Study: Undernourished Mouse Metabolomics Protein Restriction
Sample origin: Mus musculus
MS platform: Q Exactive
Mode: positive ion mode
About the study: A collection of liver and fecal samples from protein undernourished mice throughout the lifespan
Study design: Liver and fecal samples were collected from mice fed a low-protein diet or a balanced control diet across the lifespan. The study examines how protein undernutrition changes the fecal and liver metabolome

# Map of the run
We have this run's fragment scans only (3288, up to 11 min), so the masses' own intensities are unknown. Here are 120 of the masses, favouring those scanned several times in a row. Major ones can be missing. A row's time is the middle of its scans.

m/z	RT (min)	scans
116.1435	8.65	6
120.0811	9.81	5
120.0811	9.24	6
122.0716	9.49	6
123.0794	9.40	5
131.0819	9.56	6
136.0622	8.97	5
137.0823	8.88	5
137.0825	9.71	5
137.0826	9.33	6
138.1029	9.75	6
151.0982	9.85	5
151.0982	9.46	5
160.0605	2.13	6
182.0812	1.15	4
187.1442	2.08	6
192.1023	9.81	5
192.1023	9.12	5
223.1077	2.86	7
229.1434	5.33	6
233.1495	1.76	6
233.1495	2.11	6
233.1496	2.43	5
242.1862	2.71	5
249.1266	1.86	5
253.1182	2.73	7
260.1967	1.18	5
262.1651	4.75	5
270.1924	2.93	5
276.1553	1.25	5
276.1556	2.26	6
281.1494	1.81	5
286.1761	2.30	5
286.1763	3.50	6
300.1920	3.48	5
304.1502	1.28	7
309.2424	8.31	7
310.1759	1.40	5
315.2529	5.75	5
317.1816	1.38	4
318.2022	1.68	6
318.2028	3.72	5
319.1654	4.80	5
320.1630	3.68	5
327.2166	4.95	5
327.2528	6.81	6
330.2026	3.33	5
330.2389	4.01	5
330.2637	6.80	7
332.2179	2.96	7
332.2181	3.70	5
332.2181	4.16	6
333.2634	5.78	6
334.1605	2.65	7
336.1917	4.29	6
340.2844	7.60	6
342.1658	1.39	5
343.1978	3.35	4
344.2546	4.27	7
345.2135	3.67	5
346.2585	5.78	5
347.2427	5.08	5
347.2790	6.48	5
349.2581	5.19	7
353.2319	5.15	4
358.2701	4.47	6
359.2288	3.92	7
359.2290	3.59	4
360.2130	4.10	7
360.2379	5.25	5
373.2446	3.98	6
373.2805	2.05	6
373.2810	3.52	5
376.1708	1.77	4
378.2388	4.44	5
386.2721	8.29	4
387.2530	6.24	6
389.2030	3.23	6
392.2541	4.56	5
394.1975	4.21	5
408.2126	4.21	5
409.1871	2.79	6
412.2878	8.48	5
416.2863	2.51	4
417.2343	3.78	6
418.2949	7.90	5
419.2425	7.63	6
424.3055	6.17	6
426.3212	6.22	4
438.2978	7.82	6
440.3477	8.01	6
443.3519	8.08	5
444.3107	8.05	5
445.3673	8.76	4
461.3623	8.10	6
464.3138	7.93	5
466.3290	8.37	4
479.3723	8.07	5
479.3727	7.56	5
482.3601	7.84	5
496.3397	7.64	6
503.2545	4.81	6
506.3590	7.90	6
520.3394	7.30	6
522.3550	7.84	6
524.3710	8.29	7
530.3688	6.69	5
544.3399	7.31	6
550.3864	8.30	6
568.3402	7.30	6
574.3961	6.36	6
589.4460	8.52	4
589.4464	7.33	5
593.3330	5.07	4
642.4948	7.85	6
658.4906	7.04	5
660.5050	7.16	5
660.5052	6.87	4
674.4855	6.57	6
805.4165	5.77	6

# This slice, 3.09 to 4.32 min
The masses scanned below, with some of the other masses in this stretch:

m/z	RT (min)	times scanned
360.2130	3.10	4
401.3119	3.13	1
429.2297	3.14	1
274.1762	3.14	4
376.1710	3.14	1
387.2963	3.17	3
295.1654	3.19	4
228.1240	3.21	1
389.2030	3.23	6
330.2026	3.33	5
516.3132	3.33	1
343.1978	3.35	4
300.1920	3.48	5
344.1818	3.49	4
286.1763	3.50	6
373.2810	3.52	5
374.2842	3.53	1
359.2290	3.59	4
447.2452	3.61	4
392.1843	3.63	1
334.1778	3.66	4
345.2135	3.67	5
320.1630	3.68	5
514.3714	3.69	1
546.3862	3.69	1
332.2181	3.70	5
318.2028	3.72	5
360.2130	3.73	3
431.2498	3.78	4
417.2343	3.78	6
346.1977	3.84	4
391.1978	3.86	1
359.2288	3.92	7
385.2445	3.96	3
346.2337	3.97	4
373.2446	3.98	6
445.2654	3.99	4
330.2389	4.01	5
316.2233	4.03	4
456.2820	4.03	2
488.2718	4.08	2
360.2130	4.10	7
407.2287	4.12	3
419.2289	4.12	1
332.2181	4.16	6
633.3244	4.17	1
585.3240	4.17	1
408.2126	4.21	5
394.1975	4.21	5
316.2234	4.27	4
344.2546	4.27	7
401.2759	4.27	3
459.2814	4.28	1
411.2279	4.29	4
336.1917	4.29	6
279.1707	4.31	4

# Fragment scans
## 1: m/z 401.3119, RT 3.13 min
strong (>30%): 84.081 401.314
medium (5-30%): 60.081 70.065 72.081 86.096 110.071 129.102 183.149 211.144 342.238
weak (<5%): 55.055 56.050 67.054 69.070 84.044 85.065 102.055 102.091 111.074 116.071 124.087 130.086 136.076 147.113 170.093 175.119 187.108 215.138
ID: Tentative composition C20H41N4O4+. Confidence 0.74.
Peaks:
- 60.081 C3H10N+
- 70.065 C4H8N+
- 72.081 C4H10N+
- 84.081 C5H10N+
- 85.065 C5H9O+
- 86.096 C5H12N+
- 102.091 C5H12NO+
- 110.071 C5H8N3+
- 129.102 C6H13N2O+
- 183.149 C10H19N2O+
- 211.144 C11H19N2O2+
- 342.238 C17H32N3O4+ (loss of C3H9N)
- 401.314 precursor

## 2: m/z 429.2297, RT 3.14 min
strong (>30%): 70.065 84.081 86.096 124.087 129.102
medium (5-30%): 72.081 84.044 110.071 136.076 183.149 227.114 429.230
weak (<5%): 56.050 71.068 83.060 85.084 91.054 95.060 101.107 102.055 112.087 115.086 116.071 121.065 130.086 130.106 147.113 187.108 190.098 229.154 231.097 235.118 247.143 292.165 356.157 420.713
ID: Fragments with one fitting formula: 136.076 C8H10NO+, 129.102 C6H13N2O+, 124.087 C6H10N3+, 110.071 C5H8N3+, 86.096 C5H12N+, 84.081 C5H10N+, 84.044 C4H6NO+, 72.081 C4H10N+, 70.065 C4H8N+. Commonly read as 86.096 (leucine or isoleucine immonium), 84.081 (lysine or pipecolate immonium), 70.065 (proline immonium), though other structures fit. Formula: undetermined. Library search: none.

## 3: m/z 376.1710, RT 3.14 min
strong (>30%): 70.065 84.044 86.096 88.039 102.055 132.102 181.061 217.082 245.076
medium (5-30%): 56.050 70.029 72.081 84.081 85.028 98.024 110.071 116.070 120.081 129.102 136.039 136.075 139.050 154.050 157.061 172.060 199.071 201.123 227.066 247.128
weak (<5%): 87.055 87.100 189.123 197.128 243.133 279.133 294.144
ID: Likely formula C15H25N3O8 ([M+H]+, ion C15H26N3O8+). Confidence 0.96.
Peaks:
- 56.050 C3H6N+
- 70.029 C3H4NO+
- 70.065 C4H8N+
- 72.081 C4H10N+
- 84.044 C4H6NO+
- 84.081 C5H10N+
- 85.028 C4H5O2+
- 86.096 C5H12N+
- 87.055 C3H7N2O+
- 88.039 C3H6NO2+
- 98.024 C4H4NO2+
- 102.055 C4H8NO2+
- 110.071 C5H8N3+
- 116.070 C5H10NO2+
- 120.081 C8H10N+
- 129.102 C6H13N2O+
- 132.102 C6H14NO2+
- 136.039 C7H6NO2+
- 136.075 C8H10NO+
- 139.050 C6H7N2O2+
- 154.050 C7H8NO3+
- 157.061 C6H9N2O3+
- 172.060 C7H10NO4+
- 181.061 C8H9N2O3+
- 189.123 C8H17N2O3+
- 197.128 C10H17N2O2+
- 199.071 C8H11N2O4+
- 201.123 C9H17N2O3+
- 217.082 C8H13N2O5+
- 227.066 C9H11N2O5+
- 243.133 C11H19N2O4+
- 245.076 C9H13N2O6+
- 247.128 C10H19N2O5+
- 294.144 C14H20N3O4+
Structure candidates for C15H25N3O8 [M+H]+, most likely first:
- Asp-Glu-Ile, CCC(C)C(NC(=O)C(CCC(=O)O)NC(=O)C(N)CC(=O)O)C(=O)O: 9%
- Asp-Glu-Leu, CC(C)CC(NC(=O)C(CCC(=O)O)NC(=O)C(N)CC(=O)O)C(=O)O: 8%
- something else: 83%

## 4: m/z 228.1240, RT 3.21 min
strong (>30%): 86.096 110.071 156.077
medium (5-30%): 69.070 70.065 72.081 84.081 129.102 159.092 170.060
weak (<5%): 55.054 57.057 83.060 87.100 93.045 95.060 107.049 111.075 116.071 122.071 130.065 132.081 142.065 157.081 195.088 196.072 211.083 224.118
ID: Fragments with one fitting formula: 159.092 C10H11N2+, 86.096 C5H12N+, 84.081 C5H10N+, 72.081 C4H10N+, 70.065 C4H8N+, 69.070 C5H9+. Commonly read as 86.096 (leucine or isoleucine immonium), though other structures fit. Formula: undetermined. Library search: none.

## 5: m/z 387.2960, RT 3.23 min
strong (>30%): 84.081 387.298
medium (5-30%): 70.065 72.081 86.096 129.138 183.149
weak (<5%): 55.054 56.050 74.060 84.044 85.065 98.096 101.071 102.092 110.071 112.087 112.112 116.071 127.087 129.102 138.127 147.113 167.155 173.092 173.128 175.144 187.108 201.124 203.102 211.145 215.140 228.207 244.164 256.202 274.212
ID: Likely formula C19H38N4O4 ([M+H]+, ion C19H39N4O4+). Confidence 0.86. Likely class: Carboxylic acids and derivatives.
Peaks:
- 70.065 C4H8N+
- 72.081 C4H10N+
- 84.081 C5H10N+
- 86.096 C5H12N+
- 129.102 C6H13N2O+
- 129.138 C7H17N2+
- 183.149 C10H19N2O+
- 228.207 C12H26N3O+
- 274.212 C13H28N3O3+
- 387.298 precursor
Structure candidates for C19H38N4O4 [M+H]+, most likely first:
- CCC(C)C(NC(=O)C(NC(=O)C(N)CCCCN(C)C)C(C)C)C(=O)O (in silico): 5%
- CC(C)CC(NC(=O)C(NC(=O)C(N)CCCCN(C)C)C(C)C)C(=O)O (in silico): 5%
- something else: 90%

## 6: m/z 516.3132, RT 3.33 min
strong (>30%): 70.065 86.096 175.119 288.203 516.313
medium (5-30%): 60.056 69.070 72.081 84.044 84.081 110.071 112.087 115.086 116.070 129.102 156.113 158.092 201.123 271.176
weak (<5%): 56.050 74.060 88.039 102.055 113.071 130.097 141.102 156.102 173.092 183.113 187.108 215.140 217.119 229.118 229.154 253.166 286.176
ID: Likely formula C22H41N7O7 ([M+H]+, ion C22H42N7O7+). Confidence 0.97. Likely class: Polypeptides.
Peaks:
- 69.070 C5H9+
- 70.065 C4H8N+
- 72.081 C4H10N+
- 84.044 C4H6NO+
- 84.081 C5H10N+
- 86.096 C5H12N+
- 110.071 C5H8N3+
- 112.087 C5H10N3+
- 115.086 C5H11N2O+
- 116.070 C5H10NO2+
- 129.102 C6H13N2O+
- 156.113 C7H14N3O+
- 158.092 C6H12N3O2+
- 175.119 C6H15N4O2+
- 201.123 C9H17N2O3+
- 271.176 C12H23N4O3+
- 288.203 C12H26N5O3+
- 516.313 precursor

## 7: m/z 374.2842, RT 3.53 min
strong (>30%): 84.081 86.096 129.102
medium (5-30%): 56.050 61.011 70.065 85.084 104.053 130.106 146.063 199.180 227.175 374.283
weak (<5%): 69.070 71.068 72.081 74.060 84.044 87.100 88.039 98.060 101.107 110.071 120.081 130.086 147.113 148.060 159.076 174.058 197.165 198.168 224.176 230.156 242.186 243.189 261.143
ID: Tentatively Lys-Ile-Leu, CCC(C)C(NC(=O)C(N)CCCCN)C(=O)NC(CC(C)C)C(=O)O or a related isomer (C18H36N4O4, [M+H]+). Confidence 0.51. Likely class: Polypeptides. What was isolated is the M+1 isotope of that ion.

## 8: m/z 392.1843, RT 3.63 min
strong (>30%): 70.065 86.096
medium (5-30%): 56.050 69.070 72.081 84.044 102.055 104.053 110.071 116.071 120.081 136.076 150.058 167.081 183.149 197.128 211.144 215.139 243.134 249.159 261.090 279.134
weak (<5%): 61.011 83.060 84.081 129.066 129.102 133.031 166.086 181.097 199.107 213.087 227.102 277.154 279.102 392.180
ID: Likely formula C16H29N3O6S ([M+H]+, ion C16H30N3O6S+). Confidence 0.87.
Peaks:
- 56.050 C3H6N+
- 69.070 C5H9+
- 70.065 C4H8N+
- 72.081 C4H10N+
- 84.044 C4H6NO+
- 84.081 C5H10N+
- 86.096 C5H12N+
- 102.055 C4H8NO2+
- 104.053 C4H10NS+
- 110.071 C5H8N3+
- 116.071 C5H10NO2+
- 120.081 C8H10N+
- 133.031 C5H9O2S+
- 136.076 C8H10NO+
- 150.058 C5H12NO2S+
- 166.086 C9H12NO2+
- 167.081 C8H11N2O2+
- 183.149 C10H19N2O+
- 197.128 C10H17N2O2+
- 211.144 C11H19N2O2+
- 215.139 C10H19N2O3+
- 243.134 C11H19N2O4+
- 249.159 C14H21N2O2+
- 261.090 C10H17N2O4S+
- 279.134 C14H19N2O4+
- 392.180 precursor
Structure candidates for C16H29N3O6S [M+H]+, most likely first:
- Ile-Glu-Met, CCC(C)C(N)C(=O)NC(CCC(=O)O)C(=O)NC(CCSC)C(=O)O: 47%
- something else: 53%

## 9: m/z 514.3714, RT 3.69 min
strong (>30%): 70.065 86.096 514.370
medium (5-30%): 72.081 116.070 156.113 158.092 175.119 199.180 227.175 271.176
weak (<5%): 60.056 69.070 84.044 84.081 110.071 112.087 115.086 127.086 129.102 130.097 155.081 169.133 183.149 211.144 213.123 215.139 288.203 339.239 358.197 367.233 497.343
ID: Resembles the [M+H]+ spectrum of leucylisoleucylarginine (CCC(C)C(NC(=O)C(N)CC(C)C)C(=O)NC(CCCN=C(N)N)C(=O)O, m/z 401.2871); the precursor differs by +C6H11NO. Formula C24H47N7O5, [M+H]+. Likely change: a leucine or isoleucine residue added. The scaffold is a hypothesis.
Peaks:
- 69.070 C5H9+
- 70.065 C4H8N+
- 72.081 C4H10N+
- 84.044 C4H6NO+
- 84.081 C5H10N+
- 86.096 C5H12N+
- 110.071 C5H8N3+
- 112.087 C5H10N3+
- 115.086 C5H11N2O+
- 116.070 C5H10NO2+
- 129.102 C6H13N2O+
- 130.097 C5H12N3O+
- 156.113 C7H14N3O+
- 158.092 C6H12N3O2+
- 175.119 C6H15N4O2+
- 183.149 C10H19N2O+
- 199.180 C11H23N2O+
- 215.139 C10H19N2O3+
- 227.175 C12H23N2O2+
- 271.176 C12H23N4O3+
- 288.203 C12H26N5O3+
- 497.343 C24H45N6O5+ (loss of NH3)
- 514.370 precursor

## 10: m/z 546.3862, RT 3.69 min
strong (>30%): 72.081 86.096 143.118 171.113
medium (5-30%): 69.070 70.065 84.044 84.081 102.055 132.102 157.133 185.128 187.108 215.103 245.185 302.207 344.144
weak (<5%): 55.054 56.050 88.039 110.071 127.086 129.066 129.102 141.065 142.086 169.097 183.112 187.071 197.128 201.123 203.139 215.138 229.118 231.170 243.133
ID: Fragments with one fitting formula: 171.113 C8H15N2O2+, 157.133 C8H17N2O+, 143.118 C7H15N2O+, 132.102 C6H14NO2+, 102.055 C4H8NO2+, 86.096 C5H12N+, 84.081 C5H10N+, 84.044 C4H6NO+, 72.081 C4H10N+, 70.065 C4H8N+, 69.070 C5H9+. Commonly read as 86.096 (leucine or isoleucine immonium), though other structures fit. Formula: undetermined. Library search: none.

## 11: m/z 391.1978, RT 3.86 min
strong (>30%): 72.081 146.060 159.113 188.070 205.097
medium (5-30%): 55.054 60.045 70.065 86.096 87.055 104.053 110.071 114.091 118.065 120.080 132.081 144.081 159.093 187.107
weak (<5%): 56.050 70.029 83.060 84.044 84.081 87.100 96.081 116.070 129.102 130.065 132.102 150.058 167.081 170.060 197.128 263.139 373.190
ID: Likely formula C19H26N4O5 ([M+H]+, ion C19H27N4O5+). Confidence 0.98.
Peaks:
- 55.054 C4H7+
- 60.045 C2H6NO+
- 70.065 C4H8N+
- 72.081 C4H10N+
- 84.044 C4H6NO+
- 84.081 C5H10N+
- 86.096 C5H12N+
- 87.055 C3H7N2O+
- 110.071 C5H8N3+
- 114.091 C6H12NO+
- 118.065 C8H8N+
- 120.080 C8H10N+
- 132.081 C9H10N+
- 144.081 C10H10N+
- 146.060 C9H8NO+
- 159.113 C7H15N2O2+
- 187.107 C8H15N2O3+
- 188.070 C11H10NO2+
- 205.097 C11H13N2O2+
Structure candidates for C19H26N4O5 [M+H]+, most likely first:
- CC(C)C(N)C(=O)NC(CO)C(=O)NC(Cc1c[nH]c2ccccc12)C(=O)O: 21%
- CC(C)C(NC(=O)C(N)CO)C(=O)NC(Cc1c[nH]c2ccccc12)C(=O)O: 3%
- something else: 76%

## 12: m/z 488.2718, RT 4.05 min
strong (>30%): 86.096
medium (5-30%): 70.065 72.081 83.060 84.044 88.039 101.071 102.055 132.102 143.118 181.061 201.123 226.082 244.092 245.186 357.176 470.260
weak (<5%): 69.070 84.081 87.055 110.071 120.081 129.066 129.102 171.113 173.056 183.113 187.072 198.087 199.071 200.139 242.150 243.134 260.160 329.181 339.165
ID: Tentative composition C21H38N5O8+. Confidence 0.61.
Peaks:
- 70.065 C4H8N+
- 72.081 C4H10N+
- 83.060 C4H7N2+
- 84.044 C4H6NO+
- 84.081 C5H10N+
- 86.096 C5H12N+
- 88.039 C3H6NO2+
- 101.071 C4H9N2O+
- 102.055 C4H8NO2+
- 132.102 C6H14NO2+
- 143.118 C7H15N2O+
- 173.056 C6H9N2O4+
- 181.061 C8H9N2O3+
- 200.139 C9H18N3O2+
- 201.123 C9H17N2O3+
- 226.082 C9H12N3O4+
- 244.092 C9H14N3O5+
- 245.186 C12H25N2O3+
- 329.181 C14H25N4O5+
- 357.176 C15H25N4O6+
- 470.260 C21H36N5O7+ (loss of H2O)

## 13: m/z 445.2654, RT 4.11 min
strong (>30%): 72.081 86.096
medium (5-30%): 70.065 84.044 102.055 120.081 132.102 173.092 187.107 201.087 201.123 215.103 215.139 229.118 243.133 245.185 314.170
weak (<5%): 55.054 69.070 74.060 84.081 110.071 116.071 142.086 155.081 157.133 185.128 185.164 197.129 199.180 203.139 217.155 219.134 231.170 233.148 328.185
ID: Likely formula C20H36N4O7 ([M+H]+, ion C20H37N4O7+). Confidence 0.95.
Peaks:
- 70.065 C4H8N+
- 72.081 C4H10N+
- 84.044 C4H6NO+
- 86.096 C5H12N+
- 102.055 C4H8NO2+
- 120.081 C8H10N+
- 132.102 C6H14NO2+
- 173.092 C7H13N2O3+
- 187.107 C8H15N2O3+
- 201.087 C8H13N2O4+
- 201.123 C9H17N2O3+
- 215.103 C9H15N2O4+
- 215.139 C10H19N2O3+
- 229.118 C10H17N2O4+
- 231.170 C11H23N2O3+
- 243.133 C11H19N2O4+
- 245.185 C12H25N2O3+
- 314.170 C14H24N3O5+

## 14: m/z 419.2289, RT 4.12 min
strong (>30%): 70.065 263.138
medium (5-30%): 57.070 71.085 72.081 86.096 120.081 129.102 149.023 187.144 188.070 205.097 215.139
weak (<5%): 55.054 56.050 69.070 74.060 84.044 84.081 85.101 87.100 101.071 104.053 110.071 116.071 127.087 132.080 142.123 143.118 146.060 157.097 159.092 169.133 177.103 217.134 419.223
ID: Tentative composition C21H31N4O5+. Confidence 0.68.
Peaks:
- 57.070 C4H9+
- 70.065 C4H8N+
- 71.085 C5H11+
- 72.081 C4H10N+
- 85.101 C6H13+
- 86.096 C5H12N+
- 120.081 C8H10N+
- 129.102 C6H13N2O+
- 149.023 C8H5O3+
- 187.144 C9H19N2O2+
- 188.070 C11H10NO2+
- 205.097 C11H13N2O2+
- 215.139 C10H19N2O3+
- 263.138 C14H19N2O3+
Structure candidates for C21H30N4O5 [M+H]+, most likely first:
- CC(C)C(NC(=O)CN)C(=O)N1CCCC1C(=O)NC(Cc1ccccc1)C(=O)O (in silico): 20%
- something else: 80%

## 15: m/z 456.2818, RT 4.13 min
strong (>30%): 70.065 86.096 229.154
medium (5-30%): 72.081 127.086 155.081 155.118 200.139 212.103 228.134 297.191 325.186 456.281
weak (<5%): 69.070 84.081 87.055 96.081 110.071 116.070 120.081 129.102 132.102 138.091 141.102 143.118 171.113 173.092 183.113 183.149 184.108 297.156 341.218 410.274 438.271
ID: Likely formula C21H37N5O6 ([M+H]+, ion C21H38N5O6+). Confidence 0.99. Likely class: Polypeptides.
Peaks:
- 70.065 C4H8N+
- 72.081 C4H10N+
- 86.096 C5H12N+
- 127.086 C6H11N2O+
- 155.081 C7H11N2O2+
- 155.118 C8H15N2O+
- 200.139 C9H18N3O2+
- 212.103 C9H14N3O3+
- 228.134 C10H18N3O3+
- 229.154 C11H21N2O3+
- 297.191 C14H25N4O3+
- 325.186 C15H25N4O4+
- 456.281 precursor

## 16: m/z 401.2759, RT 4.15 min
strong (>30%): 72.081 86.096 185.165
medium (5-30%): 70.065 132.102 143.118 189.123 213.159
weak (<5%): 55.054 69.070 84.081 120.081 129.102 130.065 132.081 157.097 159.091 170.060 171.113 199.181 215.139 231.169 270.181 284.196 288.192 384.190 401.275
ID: Likely formula C19H36N4O5 ([M+H]+, ion C19H37N4O5+). Confidence 0.97. Likely class: Polypeptides.
Peaks:
- 69.070 C5H9+
- 70.065 C4H8N+
- 72.081 C4H10N+
- 86.096 C5H12N+
- 132.102 C6H14NO2+
- 143.118 C7H15N2O+
- 170.060 C11H8NO+
- 185.165 C10H21N2O+
- 189.123 C8H17N2O3+
- 213.159 C11H21N2O2+
- 270.181 C13H24N3O3+
- 288.192 C13H26N3O4+
- 401.275 precursor

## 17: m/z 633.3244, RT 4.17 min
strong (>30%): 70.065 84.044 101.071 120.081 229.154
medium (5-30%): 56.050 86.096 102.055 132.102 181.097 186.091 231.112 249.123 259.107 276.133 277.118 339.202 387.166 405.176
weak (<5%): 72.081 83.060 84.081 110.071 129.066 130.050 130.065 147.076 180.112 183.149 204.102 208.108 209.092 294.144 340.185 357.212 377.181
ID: Likely formula C30H44N6O9 ([M+H]+, ion C30H45N6O9+). Confidence 0.99. Likely class: Polypeptides.
Peaks:
- 56.050 C3H6N+
- 70.065 C4H8N+
- 72.081 C4H10N+
- 83.060 C4H7N2+
- 84.044 C4H6NO+
- 86.096 C5H12N+
- 101.071 C4H9N2O+
- 102.055 C4H8NO2+
- 120.081 C8H10N+
- 132.102 C6H14NO2+
- 181.097 C9H13N2O2+
- 186.091 C12H12NO+
- 209.092 C10H13N2O3+
- 229.154 C11H21N2O3+
- 231.112 C13H15N2O2+
- 249.123 C13H17N2O3+
- 259.107 C14H15N2O3+
- 276.133 C14H18N3O3+
- 277.118 C14H17N2O4+
- 405.176 C19H25N4O6+

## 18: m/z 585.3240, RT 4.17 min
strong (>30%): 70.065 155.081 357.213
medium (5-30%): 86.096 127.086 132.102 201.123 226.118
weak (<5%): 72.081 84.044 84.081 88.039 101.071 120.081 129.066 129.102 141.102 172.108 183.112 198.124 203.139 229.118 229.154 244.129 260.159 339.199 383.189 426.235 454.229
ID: Likely formula C26H44N6O9 ([M+H]+, ion C26H45N6O9+). Confidence 0.91. Likely class: Polypeptides.
Peaks:
- 70.065 C4H8N+
- 86.096 C5H12N+
- 127.086 C6H11N2O+
- 132.102 C6H14NO2+
- 155.081 C7H11N2O2+
- 201.123 C9H17N2O3+
- 226.118 C10H16N3O3+
- 454.229 C20H32N5O7+

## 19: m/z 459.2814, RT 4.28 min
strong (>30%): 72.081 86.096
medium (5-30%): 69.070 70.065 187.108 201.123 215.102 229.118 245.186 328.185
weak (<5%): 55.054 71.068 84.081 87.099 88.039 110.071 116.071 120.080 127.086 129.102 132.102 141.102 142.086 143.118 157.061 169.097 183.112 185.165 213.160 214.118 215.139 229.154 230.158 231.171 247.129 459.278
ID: Tentatively CCC(C)C(N)C(=O)NC(CC(C)C)C(=O)NC(CC(=O)O)C(=O)NC(C(=O)O)C(C)C or a related isomer (C21H38N4O7, [M+H]+). Confidence 0.52. Likely class: Polypeptides.
Peaks:
- 55.054 C4H7+
- 69.070 C5H9+
- 70.065 C4H8N+
- 72.081 C4H10N+
- 86.096 C5H12N+
- 187.108 C8H15N2O3+
- 201.123 C9H17N2O3+
- 215.102 C9H15N2O4+
- 229.118 C10H17N2O4+
- 229.154 C11H21N2O3+
- 231.171 C11H23N2O3+
- 245.186 C12H25N2O3+
- 459.278 precursor

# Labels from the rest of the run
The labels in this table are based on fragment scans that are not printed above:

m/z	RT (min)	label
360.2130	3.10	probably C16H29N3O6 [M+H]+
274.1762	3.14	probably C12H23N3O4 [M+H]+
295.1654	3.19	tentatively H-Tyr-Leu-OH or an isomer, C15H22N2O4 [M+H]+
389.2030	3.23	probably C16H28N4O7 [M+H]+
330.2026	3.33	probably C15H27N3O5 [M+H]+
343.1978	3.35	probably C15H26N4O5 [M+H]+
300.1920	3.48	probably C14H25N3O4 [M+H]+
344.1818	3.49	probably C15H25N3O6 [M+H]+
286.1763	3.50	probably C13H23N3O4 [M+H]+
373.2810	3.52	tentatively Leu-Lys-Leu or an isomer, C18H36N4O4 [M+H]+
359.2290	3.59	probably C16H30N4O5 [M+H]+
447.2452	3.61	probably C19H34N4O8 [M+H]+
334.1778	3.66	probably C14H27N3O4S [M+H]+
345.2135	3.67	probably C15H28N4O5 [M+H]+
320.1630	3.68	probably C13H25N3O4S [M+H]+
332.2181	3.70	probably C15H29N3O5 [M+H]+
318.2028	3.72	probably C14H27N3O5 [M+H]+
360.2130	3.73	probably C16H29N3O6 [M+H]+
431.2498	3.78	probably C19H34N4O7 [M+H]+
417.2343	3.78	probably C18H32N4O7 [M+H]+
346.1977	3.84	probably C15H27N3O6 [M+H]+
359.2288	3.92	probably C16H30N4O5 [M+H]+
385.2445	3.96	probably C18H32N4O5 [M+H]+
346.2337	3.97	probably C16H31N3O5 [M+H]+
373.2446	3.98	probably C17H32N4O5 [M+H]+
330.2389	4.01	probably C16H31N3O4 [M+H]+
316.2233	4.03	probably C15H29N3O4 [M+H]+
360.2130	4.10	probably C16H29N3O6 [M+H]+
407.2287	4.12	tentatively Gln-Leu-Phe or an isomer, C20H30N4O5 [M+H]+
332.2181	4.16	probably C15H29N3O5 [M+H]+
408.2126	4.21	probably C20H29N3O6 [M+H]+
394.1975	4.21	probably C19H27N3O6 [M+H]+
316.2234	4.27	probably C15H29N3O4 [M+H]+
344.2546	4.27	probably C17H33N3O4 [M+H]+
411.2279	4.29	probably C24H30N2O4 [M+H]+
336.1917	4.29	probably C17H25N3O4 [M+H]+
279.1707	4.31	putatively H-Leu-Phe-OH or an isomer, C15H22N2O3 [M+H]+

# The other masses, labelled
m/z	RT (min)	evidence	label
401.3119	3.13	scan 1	tentatively C20H41N4O4+
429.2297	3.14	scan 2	unknown
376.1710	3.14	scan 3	probably C15H25N3O8 [M+H]+
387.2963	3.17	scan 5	probably C19H38N4O4 [M+H]+
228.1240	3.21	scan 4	unknown
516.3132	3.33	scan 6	probably C22H41N7O7 [M+H]+
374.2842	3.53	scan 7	perhaps an isotope peak of C18H37N4O4+
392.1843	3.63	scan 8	probably C16H29N3O6S [M+H]+
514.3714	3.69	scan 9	probably C24H47N7O5 [M+H]+
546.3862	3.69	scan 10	unknown
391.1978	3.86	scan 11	probably C19H26N4O5 [M+H]+
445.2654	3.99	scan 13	probably C20H36N4O7 [M+H]+
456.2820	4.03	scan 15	probably C21H37N5O6 [M+H]+
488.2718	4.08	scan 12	tentatively C21H38N5O8+
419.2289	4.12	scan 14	tentatively C21H31N4O5+
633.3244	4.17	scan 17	probably C30H44N6O9 [M+H]+
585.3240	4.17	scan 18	probably C26H44N6O9 [M+H]+
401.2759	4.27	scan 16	probably C19H36N4O5 [M+H]+
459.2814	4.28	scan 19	tentatively CCC(C)C(N)C(=O)NC(CC(C)C)C(=O)NC(CC(=O)O)C(=O)NC(C(=O)O)C(C)C or an isomer, C21H38N4O7 [M+H]+